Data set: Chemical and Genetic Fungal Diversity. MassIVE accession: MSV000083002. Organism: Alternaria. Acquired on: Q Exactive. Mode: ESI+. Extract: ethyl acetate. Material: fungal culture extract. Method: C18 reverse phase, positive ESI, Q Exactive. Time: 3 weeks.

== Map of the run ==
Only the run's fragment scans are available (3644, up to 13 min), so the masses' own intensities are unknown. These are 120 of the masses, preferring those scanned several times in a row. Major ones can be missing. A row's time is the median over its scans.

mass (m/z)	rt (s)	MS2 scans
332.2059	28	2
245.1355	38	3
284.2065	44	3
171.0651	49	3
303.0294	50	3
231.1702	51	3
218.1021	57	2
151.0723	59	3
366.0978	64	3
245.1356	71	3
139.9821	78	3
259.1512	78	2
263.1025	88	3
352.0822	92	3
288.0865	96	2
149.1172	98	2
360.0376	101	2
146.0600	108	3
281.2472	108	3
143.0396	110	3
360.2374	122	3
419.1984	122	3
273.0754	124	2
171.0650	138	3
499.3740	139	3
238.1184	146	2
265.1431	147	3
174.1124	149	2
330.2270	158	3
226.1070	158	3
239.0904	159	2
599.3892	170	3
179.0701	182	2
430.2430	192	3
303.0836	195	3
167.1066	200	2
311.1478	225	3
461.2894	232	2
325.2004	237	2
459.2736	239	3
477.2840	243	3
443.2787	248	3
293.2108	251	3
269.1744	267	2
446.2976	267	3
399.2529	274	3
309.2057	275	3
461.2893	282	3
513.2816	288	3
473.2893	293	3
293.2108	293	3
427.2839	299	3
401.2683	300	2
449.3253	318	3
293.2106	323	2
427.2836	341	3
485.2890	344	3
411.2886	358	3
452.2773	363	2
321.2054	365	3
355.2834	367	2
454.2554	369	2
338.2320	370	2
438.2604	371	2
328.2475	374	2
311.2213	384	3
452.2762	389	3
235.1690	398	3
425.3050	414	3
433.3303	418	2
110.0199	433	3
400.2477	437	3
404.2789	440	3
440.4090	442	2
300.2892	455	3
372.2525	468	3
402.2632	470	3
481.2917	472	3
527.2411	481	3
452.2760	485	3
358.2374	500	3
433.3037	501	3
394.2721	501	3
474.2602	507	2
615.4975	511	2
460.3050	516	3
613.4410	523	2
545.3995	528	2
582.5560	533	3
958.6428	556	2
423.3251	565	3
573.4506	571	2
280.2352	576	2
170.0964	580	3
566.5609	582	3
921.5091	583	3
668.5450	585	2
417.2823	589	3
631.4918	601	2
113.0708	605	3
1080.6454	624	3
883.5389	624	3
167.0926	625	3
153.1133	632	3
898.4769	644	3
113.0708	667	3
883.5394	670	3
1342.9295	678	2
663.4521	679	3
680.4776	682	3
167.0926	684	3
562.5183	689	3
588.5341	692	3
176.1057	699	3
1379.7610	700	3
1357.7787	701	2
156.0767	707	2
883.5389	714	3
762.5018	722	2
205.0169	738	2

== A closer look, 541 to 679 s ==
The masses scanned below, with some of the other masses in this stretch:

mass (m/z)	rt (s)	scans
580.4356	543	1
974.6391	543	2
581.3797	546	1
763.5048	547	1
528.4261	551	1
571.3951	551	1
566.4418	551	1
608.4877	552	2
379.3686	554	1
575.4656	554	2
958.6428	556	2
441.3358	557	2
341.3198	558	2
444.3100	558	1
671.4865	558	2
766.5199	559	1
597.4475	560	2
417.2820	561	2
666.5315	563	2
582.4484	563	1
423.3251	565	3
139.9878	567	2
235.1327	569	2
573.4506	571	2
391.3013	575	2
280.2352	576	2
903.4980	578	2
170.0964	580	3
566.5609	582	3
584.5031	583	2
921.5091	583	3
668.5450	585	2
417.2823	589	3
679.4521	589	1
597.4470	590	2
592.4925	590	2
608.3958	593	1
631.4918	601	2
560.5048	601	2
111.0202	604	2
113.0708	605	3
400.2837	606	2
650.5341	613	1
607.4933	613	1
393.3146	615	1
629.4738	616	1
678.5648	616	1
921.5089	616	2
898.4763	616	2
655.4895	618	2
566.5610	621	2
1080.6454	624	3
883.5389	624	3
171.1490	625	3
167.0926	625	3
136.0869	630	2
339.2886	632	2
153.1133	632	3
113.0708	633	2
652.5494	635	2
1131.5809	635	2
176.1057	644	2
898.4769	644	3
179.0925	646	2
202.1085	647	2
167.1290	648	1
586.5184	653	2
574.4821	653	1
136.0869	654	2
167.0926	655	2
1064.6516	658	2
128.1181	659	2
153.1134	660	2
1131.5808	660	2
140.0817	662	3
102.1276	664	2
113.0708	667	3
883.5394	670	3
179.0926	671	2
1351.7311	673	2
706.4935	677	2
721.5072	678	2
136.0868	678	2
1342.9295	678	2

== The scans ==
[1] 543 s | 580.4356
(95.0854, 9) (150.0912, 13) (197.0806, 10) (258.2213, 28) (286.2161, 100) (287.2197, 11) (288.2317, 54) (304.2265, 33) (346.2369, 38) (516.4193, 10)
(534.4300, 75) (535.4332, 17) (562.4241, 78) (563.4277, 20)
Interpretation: Tentative composition C37H58NO4+.

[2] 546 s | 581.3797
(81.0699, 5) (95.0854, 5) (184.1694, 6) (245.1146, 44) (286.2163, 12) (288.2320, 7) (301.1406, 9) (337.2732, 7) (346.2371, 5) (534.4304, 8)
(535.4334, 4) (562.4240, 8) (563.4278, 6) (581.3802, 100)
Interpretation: Small ions: 95.0854 C7H11+, 81.0699 C6H9+. Formula: undetermined. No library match.

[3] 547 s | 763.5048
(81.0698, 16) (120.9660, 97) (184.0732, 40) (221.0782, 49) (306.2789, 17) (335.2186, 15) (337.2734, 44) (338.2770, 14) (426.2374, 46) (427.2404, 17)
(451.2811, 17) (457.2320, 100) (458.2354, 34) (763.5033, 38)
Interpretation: Small ions: 81.0698 C6H9+. Formula: undetermined. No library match.

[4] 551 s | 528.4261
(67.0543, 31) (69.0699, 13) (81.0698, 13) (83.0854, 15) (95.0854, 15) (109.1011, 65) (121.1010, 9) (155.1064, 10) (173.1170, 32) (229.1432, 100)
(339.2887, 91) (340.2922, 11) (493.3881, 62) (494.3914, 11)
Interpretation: C30H58NO6+; most likely C30H54O6 as [M+NH4]+. No structure assigned. Class: Glycerolipids.

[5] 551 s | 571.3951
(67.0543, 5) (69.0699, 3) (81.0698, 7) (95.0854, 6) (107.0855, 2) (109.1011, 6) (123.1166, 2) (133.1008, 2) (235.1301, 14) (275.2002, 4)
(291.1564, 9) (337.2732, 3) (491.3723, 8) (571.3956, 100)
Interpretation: Tentative composition C33H56NaO6+.

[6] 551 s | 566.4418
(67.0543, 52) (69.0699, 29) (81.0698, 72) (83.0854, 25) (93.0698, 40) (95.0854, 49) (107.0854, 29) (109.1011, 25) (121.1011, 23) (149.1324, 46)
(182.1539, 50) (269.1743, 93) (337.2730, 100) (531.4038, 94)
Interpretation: The ion is C33H60NO6+.

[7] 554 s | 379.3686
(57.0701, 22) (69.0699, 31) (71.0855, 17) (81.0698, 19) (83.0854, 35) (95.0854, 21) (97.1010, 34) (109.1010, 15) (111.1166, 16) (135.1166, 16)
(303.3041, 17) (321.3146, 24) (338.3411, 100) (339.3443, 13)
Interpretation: Small ions: 97.1010 C7H13+, 95.0854 C7H11+, 83.0854 C6H11+, 69.0699 C5H9+, 57.0701 C4H9+. Formula candidates: C24H47N2O+ 0.41. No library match.

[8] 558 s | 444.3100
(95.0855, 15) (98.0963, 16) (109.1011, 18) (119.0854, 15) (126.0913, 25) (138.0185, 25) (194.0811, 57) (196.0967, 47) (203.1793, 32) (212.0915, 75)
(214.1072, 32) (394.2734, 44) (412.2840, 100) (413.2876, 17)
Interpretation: The ion is C27H42NO4+.

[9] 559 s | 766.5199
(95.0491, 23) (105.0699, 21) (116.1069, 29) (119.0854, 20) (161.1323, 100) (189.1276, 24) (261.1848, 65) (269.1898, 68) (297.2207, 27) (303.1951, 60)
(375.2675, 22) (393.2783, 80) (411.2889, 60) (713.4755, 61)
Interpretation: Small ions: 161.1323 C12H17+, 119.0854 C9H11+, 116.1069 C6H14NO+, 105.0699 C8H9+, 95.0491 C6H7O+. Formula: undetermined. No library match.

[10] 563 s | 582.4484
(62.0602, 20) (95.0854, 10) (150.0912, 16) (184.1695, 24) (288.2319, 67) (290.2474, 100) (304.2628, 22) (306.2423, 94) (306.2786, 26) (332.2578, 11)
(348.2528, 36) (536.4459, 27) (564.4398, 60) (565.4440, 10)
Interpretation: Small ions: 150.0912 C9H12NO+, 95.0854 C7H11+, 62.0602 C2H8NO+. Formula candidates: C35H61NNaO4+ 0.13; C32H60N3O6+ 0.12. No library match.

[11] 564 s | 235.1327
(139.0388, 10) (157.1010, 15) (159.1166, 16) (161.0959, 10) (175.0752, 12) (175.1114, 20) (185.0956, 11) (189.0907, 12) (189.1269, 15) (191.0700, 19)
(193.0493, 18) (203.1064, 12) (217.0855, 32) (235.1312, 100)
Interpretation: Losses from the precursor: CH4O to 203.1064, CH2O2 to 189.1269, C2H6O to 189.0907, C2H4O2 to 175.1114. The ion is C14H19O3+. Class: Pyrans.
Chance of each structure for C14H18O3 [M+H]+: Phomenin B, CC=C(C)C=C(C)c1cc(OC)c(C)c(=O)o1 0.11; CC=C(C)C=C(C)c1oc(=O)cc(OC)c1C 0.07; none of these 0.82

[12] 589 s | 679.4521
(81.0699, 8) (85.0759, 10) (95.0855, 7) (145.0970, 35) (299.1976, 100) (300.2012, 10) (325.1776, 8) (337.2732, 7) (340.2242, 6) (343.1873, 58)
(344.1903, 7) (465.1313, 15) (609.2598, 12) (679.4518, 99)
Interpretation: Small ions: 145.0970 C6H13N2O2+, 95.0855 C7H11+, 85.0759 C4H9N2+, 81.0699 C6H9+. Formula: undetermined. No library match.

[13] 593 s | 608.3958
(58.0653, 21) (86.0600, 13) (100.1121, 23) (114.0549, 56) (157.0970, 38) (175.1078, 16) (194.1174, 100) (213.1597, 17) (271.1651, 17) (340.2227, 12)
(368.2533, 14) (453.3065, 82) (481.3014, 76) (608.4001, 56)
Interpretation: Small ions: 157.0970 C7H13N2O2+, 114.0549 C5H8NO2+, 100.1121 C6H14N+, 86.0600 C4H8NO+, 58.0653 C3H8N+. Formula: undetermined. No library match.

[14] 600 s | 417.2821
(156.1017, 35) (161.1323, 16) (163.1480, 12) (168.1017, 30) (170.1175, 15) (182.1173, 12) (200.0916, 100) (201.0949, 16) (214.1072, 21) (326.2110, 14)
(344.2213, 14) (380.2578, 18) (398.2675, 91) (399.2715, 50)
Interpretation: Losses from the precursor: H2O to 399.2715. C25H38NO4+; most likely C25H37NO4 as [M+H]+. No structure assigned. The selected precursor is its M+1 isotope peak.

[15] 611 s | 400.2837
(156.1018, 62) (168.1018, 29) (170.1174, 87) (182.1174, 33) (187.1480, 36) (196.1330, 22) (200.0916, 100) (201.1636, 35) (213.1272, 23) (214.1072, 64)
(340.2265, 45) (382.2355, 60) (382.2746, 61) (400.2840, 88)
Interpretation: C25H38NO3+; most likely C25H37NO3 as [M+H]+. No structure assigned.
Chance of each structure for C25H37NO3 [M+H]+: Trichobotrysin D, CC=C(C)C1C(C)=CC2CCCC(C)C2C1C(O)=C1C(=O)C(C(C)C)N(C)C1=O 0.18; none of these 0.82

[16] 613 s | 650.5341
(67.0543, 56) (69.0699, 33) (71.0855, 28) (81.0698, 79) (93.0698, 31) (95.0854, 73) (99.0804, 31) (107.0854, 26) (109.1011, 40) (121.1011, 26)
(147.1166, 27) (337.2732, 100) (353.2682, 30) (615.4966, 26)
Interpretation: Losses from the precursor: H2O + NH3 to 615.4966. Tentative composition C39H72NO6+.

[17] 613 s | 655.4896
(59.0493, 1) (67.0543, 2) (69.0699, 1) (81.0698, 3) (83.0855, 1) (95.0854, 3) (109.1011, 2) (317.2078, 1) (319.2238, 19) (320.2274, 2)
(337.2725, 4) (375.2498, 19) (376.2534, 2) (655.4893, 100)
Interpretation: Tentative composition C39H68NaO6+.

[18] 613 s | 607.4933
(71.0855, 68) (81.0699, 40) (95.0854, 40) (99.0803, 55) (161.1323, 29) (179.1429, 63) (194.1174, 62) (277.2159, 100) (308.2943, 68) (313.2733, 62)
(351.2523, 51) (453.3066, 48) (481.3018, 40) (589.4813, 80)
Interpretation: Tentative composition C37H67O6+.

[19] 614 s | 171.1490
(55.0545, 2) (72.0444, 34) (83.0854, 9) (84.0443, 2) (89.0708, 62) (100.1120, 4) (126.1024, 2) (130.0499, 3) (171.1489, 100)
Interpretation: C9H19N2O+; most likely C9H18N2O as [M+H]+. No structure assigned.
Chance of each structure for C9H18N2O [M+H]+: 3-Cyclohexyl-1,1-dimethylurea, CN(C)C(=O)NC1CCCCC1 0.27; none of these 0.73

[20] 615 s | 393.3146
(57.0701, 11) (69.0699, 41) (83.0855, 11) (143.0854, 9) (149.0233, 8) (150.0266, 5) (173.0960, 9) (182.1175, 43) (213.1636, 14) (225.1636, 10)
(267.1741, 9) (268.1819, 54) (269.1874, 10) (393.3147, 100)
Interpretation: The ion is C28H41O+. Class: Steroids and steroid derivatives. A better scan would help confirm this.

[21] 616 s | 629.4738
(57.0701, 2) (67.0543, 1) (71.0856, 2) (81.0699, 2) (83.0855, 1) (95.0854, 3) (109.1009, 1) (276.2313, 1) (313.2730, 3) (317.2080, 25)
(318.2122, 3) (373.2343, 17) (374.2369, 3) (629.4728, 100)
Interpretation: Tentative composition C37H66NaO6+.

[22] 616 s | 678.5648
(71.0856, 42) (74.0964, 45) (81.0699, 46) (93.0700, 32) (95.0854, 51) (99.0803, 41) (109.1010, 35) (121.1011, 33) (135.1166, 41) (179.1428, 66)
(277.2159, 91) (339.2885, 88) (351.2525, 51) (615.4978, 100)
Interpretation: Tentative composition C41H76NO6+.

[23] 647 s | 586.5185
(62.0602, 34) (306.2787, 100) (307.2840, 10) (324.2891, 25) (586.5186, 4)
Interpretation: C38H68NO3+; most likely C38H67NO3 as [M+H]+. No structure assigned. Class: Fatty Acyls.
Chance of each structure for C38H67NO3 [M+H]+: CCCCCC=CCC=CCCCCCCCC(=O)NCCOC(=O)CCCCCCCC=CCC=CCCCCC (in silico) 0.17; CCCCCC=CCC=CCCCCCCCC(=O)N(CCO)C(=O)CCCCCCCC=CCC=CCCCCC 0.14; none of these 0.69

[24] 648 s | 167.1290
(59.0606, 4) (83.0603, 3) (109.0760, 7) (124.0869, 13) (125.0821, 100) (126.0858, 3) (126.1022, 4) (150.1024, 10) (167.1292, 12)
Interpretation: C8H15N4+; most likely C8H14N4 as [M+H]+. No structure assigned.

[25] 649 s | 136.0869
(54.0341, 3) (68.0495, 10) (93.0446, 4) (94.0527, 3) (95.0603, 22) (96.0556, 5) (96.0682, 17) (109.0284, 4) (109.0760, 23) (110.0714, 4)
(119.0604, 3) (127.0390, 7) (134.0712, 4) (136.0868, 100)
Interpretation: The ion is C7H10N3+.

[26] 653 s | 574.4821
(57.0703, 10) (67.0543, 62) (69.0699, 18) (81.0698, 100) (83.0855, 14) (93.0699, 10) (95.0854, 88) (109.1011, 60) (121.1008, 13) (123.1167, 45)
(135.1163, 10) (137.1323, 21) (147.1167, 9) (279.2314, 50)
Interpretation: The ion is C36H64NO4+.

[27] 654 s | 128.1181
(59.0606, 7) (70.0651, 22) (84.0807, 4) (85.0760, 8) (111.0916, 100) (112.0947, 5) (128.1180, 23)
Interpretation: The ion is C6H14N3+.
Chance of each structure for C6H13N3 [M+H]+: 2-(2-methyl-4,5-dihydroimidazol-1-yl)ethanamine, CC1=NCCN1CCN 0.10; none of these 0.90

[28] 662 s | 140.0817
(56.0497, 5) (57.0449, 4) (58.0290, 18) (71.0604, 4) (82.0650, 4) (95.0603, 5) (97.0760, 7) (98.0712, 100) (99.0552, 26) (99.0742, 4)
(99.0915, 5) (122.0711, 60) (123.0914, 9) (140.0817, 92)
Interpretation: C6H10N3O+; most likely C6H9N3O as [M+H]+. No structure assigned.

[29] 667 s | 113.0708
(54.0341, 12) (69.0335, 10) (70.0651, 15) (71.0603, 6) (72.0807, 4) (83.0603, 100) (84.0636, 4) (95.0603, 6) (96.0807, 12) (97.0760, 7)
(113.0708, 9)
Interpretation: The ion is C5H9N2O+.

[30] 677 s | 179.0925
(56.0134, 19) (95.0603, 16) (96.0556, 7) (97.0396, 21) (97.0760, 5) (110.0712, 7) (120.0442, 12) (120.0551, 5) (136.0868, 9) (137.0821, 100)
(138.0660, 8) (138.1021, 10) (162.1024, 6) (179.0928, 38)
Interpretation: The ion is C8H11N4O+.

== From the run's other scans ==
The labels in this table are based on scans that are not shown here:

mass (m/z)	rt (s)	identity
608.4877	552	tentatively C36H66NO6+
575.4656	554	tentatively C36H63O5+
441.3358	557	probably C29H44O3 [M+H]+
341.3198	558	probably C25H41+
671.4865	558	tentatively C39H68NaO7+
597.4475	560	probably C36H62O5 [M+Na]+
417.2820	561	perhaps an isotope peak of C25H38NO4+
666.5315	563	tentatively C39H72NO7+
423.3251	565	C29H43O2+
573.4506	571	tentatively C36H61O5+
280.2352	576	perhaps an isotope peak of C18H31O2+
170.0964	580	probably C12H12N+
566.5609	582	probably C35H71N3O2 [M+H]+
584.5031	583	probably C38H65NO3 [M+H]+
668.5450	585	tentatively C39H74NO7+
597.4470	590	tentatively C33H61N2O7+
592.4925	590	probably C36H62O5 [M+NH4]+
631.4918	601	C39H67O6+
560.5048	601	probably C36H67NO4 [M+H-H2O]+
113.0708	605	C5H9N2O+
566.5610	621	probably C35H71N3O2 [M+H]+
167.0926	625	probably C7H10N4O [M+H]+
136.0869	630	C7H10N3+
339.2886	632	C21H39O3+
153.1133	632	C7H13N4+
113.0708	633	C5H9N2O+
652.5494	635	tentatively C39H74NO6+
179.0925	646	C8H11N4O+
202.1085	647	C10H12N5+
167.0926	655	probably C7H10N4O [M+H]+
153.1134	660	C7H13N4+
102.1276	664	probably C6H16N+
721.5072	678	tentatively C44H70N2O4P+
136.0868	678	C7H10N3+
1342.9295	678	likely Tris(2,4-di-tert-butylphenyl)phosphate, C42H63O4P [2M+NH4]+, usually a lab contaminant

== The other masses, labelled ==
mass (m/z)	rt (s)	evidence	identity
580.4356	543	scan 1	tentatively C37H58NO4+
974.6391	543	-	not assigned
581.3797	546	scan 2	not assigned
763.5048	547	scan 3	not assigned
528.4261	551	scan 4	probably C30H54O6 [M+NH4]+
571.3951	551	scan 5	tentatively C33H56NaO6+
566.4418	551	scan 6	C33H60NO6+
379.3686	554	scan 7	not assigned
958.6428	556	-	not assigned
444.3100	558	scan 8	C27H42NO4+
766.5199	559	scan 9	not assigned
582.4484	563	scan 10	not assigned
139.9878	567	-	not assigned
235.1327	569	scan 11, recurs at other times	C14H19O3+ (perhaps background, or a peak's tail)
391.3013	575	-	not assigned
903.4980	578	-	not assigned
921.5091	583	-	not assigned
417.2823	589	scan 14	perhaps an isotope peak of C25H38NO4+
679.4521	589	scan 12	not assigned
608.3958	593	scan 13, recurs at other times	not assigned (perhaps background, or a peak's tail)
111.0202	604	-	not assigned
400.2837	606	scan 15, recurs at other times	probably C25H37NO3 [M+H]+ (perhaps background, or a peak's tail)
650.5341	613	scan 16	tentatively C39H72NO6+
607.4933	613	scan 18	tentatively C37H67O6+
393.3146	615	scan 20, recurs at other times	probably C28H41O+ (perhaps background, or a peak's tail)
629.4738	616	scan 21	tentatively C37H66NaO6+
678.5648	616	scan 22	tentatively C41H76NO6+
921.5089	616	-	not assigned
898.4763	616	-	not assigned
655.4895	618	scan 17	tentatively C39H68NaO6+
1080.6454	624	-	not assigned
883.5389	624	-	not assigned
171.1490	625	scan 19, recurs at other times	probably C9H18N2O [M+H]+ (perhaps background, or a peak's tail)
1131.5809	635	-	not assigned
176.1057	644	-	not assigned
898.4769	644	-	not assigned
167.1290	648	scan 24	probably C8H14N4 [M+H]+
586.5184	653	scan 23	probably C38H67NO3 [M+H]+
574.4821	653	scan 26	C36H64NO4+
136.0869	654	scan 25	C7H10N3+
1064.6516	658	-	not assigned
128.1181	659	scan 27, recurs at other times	C6H14N3+ (perhaps background, or a peak's tail)
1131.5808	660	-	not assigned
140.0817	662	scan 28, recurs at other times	probably C6H9N3O [M+H]+ (perhaps background, or a peak's tail)
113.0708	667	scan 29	C5H9N2O+
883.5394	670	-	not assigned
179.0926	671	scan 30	C8H11N4O+
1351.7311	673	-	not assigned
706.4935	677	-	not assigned